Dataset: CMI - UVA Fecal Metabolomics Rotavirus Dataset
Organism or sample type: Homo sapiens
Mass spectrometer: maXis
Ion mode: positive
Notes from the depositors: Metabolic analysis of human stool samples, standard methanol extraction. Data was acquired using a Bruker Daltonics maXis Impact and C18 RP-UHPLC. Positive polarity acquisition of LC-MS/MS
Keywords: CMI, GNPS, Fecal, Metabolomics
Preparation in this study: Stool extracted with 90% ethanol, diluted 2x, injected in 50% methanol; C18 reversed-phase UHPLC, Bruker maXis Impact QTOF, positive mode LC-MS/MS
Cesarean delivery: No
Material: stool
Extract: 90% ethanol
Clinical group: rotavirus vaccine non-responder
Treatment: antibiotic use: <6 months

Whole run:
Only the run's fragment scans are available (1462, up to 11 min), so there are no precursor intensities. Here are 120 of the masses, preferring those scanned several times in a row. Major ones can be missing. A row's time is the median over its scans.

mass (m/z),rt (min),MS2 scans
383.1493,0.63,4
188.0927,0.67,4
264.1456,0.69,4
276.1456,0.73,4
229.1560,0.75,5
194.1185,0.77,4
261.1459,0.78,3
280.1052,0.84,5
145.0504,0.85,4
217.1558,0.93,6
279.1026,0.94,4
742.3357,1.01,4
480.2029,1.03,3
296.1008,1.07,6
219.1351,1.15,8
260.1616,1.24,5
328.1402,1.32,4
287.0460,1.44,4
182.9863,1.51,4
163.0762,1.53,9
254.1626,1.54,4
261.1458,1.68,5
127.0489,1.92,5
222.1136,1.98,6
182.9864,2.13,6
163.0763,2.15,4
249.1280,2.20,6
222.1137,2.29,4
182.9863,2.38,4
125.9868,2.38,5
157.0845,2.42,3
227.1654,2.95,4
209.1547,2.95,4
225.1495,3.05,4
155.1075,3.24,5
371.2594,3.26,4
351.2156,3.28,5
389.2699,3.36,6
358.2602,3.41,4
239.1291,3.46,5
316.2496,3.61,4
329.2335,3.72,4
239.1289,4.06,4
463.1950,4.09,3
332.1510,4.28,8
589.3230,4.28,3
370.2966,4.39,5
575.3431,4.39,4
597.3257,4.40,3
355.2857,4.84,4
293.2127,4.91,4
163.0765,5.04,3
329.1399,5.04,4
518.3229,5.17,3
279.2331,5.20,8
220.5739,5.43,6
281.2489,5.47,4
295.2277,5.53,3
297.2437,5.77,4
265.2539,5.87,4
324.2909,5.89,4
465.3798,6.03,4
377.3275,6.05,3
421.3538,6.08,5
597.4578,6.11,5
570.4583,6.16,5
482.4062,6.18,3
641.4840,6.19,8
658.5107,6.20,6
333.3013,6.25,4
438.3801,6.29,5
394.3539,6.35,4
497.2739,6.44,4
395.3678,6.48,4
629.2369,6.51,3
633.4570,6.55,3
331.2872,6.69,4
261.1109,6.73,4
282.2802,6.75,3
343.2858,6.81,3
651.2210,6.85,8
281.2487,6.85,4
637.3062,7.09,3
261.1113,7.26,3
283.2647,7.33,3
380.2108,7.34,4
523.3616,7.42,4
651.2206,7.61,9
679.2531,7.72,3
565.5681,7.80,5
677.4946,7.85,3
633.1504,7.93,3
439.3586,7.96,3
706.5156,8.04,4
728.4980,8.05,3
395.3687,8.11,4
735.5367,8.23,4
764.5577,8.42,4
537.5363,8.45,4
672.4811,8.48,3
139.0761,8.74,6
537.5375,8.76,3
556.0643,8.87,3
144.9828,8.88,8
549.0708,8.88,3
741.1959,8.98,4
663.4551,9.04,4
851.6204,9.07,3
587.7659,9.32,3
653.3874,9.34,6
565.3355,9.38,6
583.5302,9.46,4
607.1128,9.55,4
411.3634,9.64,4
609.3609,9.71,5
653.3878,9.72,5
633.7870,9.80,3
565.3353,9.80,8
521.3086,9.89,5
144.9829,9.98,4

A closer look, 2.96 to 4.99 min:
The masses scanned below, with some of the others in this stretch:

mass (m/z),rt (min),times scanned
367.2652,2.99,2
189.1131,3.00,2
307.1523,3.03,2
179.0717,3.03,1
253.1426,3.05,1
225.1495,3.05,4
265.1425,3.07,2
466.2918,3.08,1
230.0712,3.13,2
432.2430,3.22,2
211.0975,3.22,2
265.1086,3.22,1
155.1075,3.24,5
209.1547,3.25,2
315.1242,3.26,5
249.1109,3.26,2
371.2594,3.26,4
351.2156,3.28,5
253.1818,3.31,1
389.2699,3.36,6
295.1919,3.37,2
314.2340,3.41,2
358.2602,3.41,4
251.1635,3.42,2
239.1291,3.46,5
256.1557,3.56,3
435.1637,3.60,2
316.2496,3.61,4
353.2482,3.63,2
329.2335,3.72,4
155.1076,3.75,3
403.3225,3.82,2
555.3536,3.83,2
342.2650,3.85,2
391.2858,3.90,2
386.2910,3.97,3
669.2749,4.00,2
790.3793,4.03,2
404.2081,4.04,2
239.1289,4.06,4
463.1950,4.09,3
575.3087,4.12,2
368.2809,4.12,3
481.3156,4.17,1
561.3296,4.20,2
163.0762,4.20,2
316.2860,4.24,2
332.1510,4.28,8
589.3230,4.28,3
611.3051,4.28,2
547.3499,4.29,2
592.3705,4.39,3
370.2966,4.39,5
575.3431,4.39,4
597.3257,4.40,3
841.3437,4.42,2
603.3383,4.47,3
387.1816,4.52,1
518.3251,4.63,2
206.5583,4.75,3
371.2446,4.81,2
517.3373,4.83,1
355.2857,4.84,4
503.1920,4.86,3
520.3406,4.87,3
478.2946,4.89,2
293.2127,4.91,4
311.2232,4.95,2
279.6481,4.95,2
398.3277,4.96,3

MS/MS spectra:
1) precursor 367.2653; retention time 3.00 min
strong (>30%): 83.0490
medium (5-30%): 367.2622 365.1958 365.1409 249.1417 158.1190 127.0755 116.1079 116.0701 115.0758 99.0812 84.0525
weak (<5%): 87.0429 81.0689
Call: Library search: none. Formula: undetermined. Fragments with one fitting formula: 127.0755 C7H11O2+, 115.0758 C6H11O2+, 99.0812 C6H11O+, 83.0490 C5H7O+.

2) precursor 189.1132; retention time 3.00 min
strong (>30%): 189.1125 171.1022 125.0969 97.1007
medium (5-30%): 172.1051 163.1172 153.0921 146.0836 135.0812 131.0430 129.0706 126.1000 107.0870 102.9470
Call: [M+H]+ of C9H16O4; best candidate, uncertain: Azelaic acid, O=C(O)CCCCCCCC(=O)O. A better scan would help confirm this.
Chance of each structure for C9H16O4 [M+H]+:
  Azelaic acid, O=C(O)CCCCCCCC(=O)O (0.64)
  something else (0.36)
Peaks:
  m/z 97.1007 C7H13+ (C2H4O4 lost)
  m/z 125.0969 C8H13O+ (CH2O2 + H2O lost)
  m/z 135.0812 C9H11O+ (3 H2O lost)
  m/z 153.0921 C9H13O2+ (2 H2O lost)
  m/z 171.1022 C9H15O3+ (H2O lost)
  m/z 189.1125 precursor

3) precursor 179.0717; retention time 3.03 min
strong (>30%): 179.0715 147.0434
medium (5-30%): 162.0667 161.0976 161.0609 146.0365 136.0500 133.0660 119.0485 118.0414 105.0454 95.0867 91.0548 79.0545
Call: The ion is C10H11O3+. A better scan would help confirm this.

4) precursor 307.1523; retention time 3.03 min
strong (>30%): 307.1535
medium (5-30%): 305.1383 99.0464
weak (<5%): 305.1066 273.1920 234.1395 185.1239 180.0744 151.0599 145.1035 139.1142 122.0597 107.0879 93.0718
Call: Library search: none. Formula: undetermined.

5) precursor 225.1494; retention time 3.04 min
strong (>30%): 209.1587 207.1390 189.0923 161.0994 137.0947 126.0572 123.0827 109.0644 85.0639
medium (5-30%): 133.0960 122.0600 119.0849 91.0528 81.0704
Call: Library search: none. Formula: undetermined. Neutral losses: H2O to 207.1390. Fragments with one fitting formula: 81.0704 C6H9+.

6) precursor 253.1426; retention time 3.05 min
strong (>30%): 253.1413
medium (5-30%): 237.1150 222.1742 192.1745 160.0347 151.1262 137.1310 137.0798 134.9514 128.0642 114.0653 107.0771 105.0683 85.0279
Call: Best ion formula, uncertain: C12H22NaO4+. This spectrum alone may not be enough to confirm it.

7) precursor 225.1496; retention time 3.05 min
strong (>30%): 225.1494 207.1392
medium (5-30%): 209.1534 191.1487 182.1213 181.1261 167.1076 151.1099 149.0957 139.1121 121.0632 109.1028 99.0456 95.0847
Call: The ion is C13H21O3+.

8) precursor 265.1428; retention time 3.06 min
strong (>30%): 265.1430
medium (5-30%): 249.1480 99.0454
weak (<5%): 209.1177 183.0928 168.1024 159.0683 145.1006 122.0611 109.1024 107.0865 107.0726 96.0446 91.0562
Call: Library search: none. Formula: undetermined.

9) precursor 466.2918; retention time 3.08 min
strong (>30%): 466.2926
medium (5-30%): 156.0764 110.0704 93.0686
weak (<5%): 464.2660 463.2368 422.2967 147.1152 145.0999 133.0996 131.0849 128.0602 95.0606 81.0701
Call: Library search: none. Formula: undetermined. Fragments with one fitting formula: 95.0606 C5H7N2+, 81.0701 C6H9+.

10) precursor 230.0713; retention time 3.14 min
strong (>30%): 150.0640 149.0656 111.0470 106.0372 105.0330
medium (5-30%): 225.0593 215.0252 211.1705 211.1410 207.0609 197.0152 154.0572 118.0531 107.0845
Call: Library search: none. Formula: undetermined.

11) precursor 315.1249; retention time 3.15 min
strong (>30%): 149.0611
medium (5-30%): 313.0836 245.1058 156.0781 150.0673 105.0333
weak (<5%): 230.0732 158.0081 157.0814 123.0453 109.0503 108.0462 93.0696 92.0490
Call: The ion is C18H19O5+. A better scan would help confirm this.

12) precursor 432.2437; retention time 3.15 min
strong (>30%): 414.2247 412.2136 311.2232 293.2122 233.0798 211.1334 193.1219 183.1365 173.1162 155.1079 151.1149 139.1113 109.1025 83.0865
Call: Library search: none. Formula: undetermined.

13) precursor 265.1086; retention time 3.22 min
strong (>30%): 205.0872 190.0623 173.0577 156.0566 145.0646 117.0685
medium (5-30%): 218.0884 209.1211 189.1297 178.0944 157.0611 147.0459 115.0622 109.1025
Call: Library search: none. Formula: undetermined. Neutral losses: C2H4O2 to 205.0872.

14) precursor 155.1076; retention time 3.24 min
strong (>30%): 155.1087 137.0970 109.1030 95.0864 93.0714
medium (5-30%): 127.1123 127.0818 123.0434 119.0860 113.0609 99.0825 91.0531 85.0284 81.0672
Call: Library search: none. Formula: undetermined. Neutral losses: H2O to 137.0970, CO to 127.1123, 2 H2O to 119.0860, C2H4O2 to 95.0864. Fragments with one fitting formula: 137.0970 C9H13O+, 127.1123 C8H15O+, 85.0284 C4H5O2+.

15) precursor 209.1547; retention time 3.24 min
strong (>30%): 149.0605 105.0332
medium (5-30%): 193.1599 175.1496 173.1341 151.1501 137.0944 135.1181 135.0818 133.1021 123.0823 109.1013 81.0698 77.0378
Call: The ion is C13H21O2+. A better scan would help confirm this.

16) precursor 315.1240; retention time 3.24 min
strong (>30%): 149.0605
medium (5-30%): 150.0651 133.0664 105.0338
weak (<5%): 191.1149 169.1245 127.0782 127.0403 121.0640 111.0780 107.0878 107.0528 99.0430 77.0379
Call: Likely Diethylene glycol dibenzoate, O=C(OCCOCCOC(=O)c1ccccc1)c1ccccc1 (C18H18O5, [M+H]+). A better scan would help confirm this.
Chance of each structure for C18H18O5 [M+H]+:
  Diethylene glycol dibenzoate, O=C(OCCOCCOC(=O)c1ccccc1)c1ccccc1 (0.84)
  something else (0.16)
Peaks:
  m/z 105.0338 C7H5O+ benzoyl
  m/z 149.0605 C9H9O2+ (piece *CCOC(=O)c1ccccc1)

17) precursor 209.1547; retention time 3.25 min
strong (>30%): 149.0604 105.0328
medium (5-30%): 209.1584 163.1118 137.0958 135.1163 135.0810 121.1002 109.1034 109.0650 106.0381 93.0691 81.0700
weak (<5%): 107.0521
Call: The ion is C13H21O2+. A better scan would help confirm this.

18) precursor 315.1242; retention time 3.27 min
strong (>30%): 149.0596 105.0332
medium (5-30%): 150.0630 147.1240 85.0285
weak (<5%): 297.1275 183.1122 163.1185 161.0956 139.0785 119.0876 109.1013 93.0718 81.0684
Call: [M+H]+ of C18H18O5; a weak lead is Diethylene glycol dibenzoate, O=C(OCCOCCOC(=O)c1ccccc1)c1ccccc1 or something close to it.
Chance of each structure for C18H18O5 [M+H]+:
  Diethylene glycol dibenzoate, O=C(OCCOCCOC(=O)c1ccccc1)c1ccccc1 (0.45)
  something else (0.55)
Peaks:
  m/z 85.0285 C4H5O2+
  m/z 105.0332 C7H5O+
  m/z 149.0596 C9H9O2+ (C9H10O3 lost)

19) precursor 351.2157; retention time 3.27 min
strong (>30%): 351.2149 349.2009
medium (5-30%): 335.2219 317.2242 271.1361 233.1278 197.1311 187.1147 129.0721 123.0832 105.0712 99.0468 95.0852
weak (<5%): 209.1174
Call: Best ion formula, uncertain: C18H32NaO5+.

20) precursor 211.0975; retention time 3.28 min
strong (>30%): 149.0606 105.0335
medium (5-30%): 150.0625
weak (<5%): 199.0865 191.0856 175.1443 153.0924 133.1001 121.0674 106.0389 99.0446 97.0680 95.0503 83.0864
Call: [M+H]+ of C11H14O4; best candidate, uncertain: 2-(2-Hydroxyethoxy)ethyl benzoate, O=C(OCCOCCO)c1ccccc1. A better scan would help confirm this.
Chance of each structure for C11H14O4 [M+H]+:
  2-(2-Hydroxyethoxy)ethyl benzoate, O=C(OCCOCCO)c1ccccc1 (0.60)
  something else (0.40)
Peaks:
  m/z 105.0335 C7H5O+ (C4H10O3 lost)
  m/z 149.0606 C9H9O2+ (C2H6O2 lost)

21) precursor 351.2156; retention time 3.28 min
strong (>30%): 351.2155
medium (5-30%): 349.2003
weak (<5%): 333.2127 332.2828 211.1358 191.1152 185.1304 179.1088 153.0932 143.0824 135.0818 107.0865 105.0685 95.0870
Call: Best ion formula, uncertain: C18H32NaO5+.

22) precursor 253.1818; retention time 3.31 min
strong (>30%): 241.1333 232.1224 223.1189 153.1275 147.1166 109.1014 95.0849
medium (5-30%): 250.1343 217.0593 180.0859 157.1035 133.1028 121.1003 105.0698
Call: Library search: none. Formula: undetermined. Fragments with one fitting formula: 153.1275 C10H17O+, 109.1014 C8H13+.

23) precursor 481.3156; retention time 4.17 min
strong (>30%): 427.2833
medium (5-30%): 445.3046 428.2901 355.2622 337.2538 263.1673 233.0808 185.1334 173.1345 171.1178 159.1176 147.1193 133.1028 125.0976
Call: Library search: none. Formula: undetermined. Neutral losses: 3 H2O to 427.2833. Fragments with one fitting formula: 171.1178 C13H15+, 159.1176 C12H15+.

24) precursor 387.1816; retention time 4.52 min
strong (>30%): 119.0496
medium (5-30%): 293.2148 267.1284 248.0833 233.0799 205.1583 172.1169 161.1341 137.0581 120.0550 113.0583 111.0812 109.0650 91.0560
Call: Likely formula C22H26O6 ([M+H]+, ion C22H27O6+).
Peaks:
  m/z 109.0650 C7H9O+
  m/z 111.0812 C7H11O+
  m/z 119.0496 C8H7O+
  m/z 205.1583 C14H21O+ (C8H6O5 lost)

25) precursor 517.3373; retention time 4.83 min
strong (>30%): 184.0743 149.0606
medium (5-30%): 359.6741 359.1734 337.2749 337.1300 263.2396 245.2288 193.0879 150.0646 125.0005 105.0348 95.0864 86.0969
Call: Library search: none. Formula: undetermined. Fragments with one fitting formula: 95.0864 C7H11+, 86.0969 C5H12N+.

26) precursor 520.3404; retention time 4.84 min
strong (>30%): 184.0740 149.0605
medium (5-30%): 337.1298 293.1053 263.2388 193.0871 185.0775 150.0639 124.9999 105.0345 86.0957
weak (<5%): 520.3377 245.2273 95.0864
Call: Likely formula C26H50NO7P ([M+H]+, ion C26H51NO7P+). Likely class: Glycerophospholipids.
Peaks:
  m/z 86.0957 C5H12N+
  m/z 105.0345 C7H5O+
  m/z 124.9999 C2H6O4P+
  m/z 149.0605 C9H9O2+
  m/z 184.0740 C5H15NO4P+
  m/z 193.0871 C11H13O3+
  m/z 520.3377 precursor

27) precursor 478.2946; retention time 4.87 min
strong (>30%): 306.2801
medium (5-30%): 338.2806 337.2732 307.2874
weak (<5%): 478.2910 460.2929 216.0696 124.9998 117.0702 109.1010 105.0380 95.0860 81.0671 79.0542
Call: [M+H]+ of C23H44NO7P; a weak lead is GP-NAE 18:2, CCCCCC=CCC=CCCCCCCCC(=O)NCCOP(=O)(O)OCC(O)CO or something close to it.
Peaks:
  m/z 95.0860 C7H11+
  m/z 306.2801 C20H36NO+ (C3H9O6P lost)
  m/z 478.2910 precursor

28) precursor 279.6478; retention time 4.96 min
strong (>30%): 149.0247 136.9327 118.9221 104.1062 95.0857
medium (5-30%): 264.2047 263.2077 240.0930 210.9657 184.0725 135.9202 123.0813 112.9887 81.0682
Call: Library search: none. Formula: undetermined.

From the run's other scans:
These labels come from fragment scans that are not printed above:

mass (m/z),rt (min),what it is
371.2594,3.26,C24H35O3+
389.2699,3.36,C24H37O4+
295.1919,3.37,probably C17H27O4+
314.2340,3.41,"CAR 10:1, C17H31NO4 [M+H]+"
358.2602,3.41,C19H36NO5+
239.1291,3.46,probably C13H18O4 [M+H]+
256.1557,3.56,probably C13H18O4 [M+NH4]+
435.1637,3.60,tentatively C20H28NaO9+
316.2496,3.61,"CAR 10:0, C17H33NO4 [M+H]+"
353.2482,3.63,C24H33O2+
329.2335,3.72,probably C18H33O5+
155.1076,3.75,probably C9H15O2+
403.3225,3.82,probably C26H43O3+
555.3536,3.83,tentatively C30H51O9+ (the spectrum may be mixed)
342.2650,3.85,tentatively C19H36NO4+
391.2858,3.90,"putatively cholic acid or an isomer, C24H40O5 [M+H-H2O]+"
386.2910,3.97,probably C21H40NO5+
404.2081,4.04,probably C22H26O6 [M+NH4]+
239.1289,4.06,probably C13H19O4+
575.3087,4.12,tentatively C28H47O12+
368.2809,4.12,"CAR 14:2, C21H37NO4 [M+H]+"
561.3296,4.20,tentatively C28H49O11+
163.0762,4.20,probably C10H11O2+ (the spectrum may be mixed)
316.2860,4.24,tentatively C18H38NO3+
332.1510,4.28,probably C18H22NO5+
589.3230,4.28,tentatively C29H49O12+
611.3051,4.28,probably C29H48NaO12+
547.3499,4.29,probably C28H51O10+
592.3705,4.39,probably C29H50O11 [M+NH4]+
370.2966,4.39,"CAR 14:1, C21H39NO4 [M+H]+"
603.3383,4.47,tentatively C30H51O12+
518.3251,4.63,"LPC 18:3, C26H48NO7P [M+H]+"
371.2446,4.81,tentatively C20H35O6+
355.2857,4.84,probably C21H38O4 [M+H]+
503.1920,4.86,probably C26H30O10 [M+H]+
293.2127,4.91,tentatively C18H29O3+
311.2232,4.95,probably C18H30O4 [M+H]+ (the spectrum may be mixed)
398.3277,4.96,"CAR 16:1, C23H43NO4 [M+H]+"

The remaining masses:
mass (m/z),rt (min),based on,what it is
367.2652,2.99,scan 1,unlabelled
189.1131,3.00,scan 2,"tentatively Azelaic acid, C9H16O4 [M+H]+"
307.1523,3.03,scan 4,unlabelled
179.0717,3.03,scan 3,probably C10H11O3+
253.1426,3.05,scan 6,tentatively C12H22NaO4+
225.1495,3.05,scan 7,probably C13H21O3+
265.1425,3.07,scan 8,unlabelled
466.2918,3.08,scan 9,unlabelled
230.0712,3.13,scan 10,unlabelled
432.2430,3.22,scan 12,unlabelled
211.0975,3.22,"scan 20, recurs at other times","tentatively 2-(2-Hydroxyethoxy)ethyl benzoate, C11H14O4 [M+H]+, usually a lab contaminant (perhaps background, or a peak's tail)"
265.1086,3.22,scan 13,unlabelled
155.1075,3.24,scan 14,unlabelled
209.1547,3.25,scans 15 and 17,probably C13H21O2+
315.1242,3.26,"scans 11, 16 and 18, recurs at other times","likely Diethylene glycol dibenzoate, C18H18O5 [M+H]+, usually a lab contaminant (perhaps background, or a peak's tail)"
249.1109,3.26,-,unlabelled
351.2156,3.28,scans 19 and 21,tentatively C18H32NaO5+
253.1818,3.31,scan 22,unlabelled
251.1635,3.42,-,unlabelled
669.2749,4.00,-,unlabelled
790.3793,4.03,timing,probably [2M+NH4]+ of the molecule that gives 404.2081 (C22H26O6)
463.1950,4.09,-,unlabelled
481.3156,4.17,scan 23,unlabelled
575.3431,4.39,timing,probably [M+H]+ of the molecule that gives 592.3705 (C29H50O11)
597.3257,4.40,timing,probably [M+Na]+ of the molecule that gives 592.3705 (C29H50O11)
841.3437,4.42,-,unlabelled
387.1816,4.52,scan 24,probably C22H26O6 [M+H]+
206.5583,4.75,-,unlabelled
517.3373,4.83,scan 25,unlabelled
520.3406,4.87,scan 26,probably C26H50NO7P [M+H]+
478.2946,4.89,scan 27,"tentatively GP-NAE 18:2 or an isomer, C23H44NO7P [M+H]+"
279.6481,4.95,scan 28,unlabelled

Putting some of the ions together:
- At 4.04 min, 2 masses probably come from one molecule, C22H26O6: 404.2081 [M+NH4]+ and 790.3793 [2M+NH4]+.
- At 4.39 min, 3 masses probably come from one molecule, C29H50O11: 592.3705 [M+NH4]+, 575.3431 [M+H]+ and 597.3257 [M+Na]+.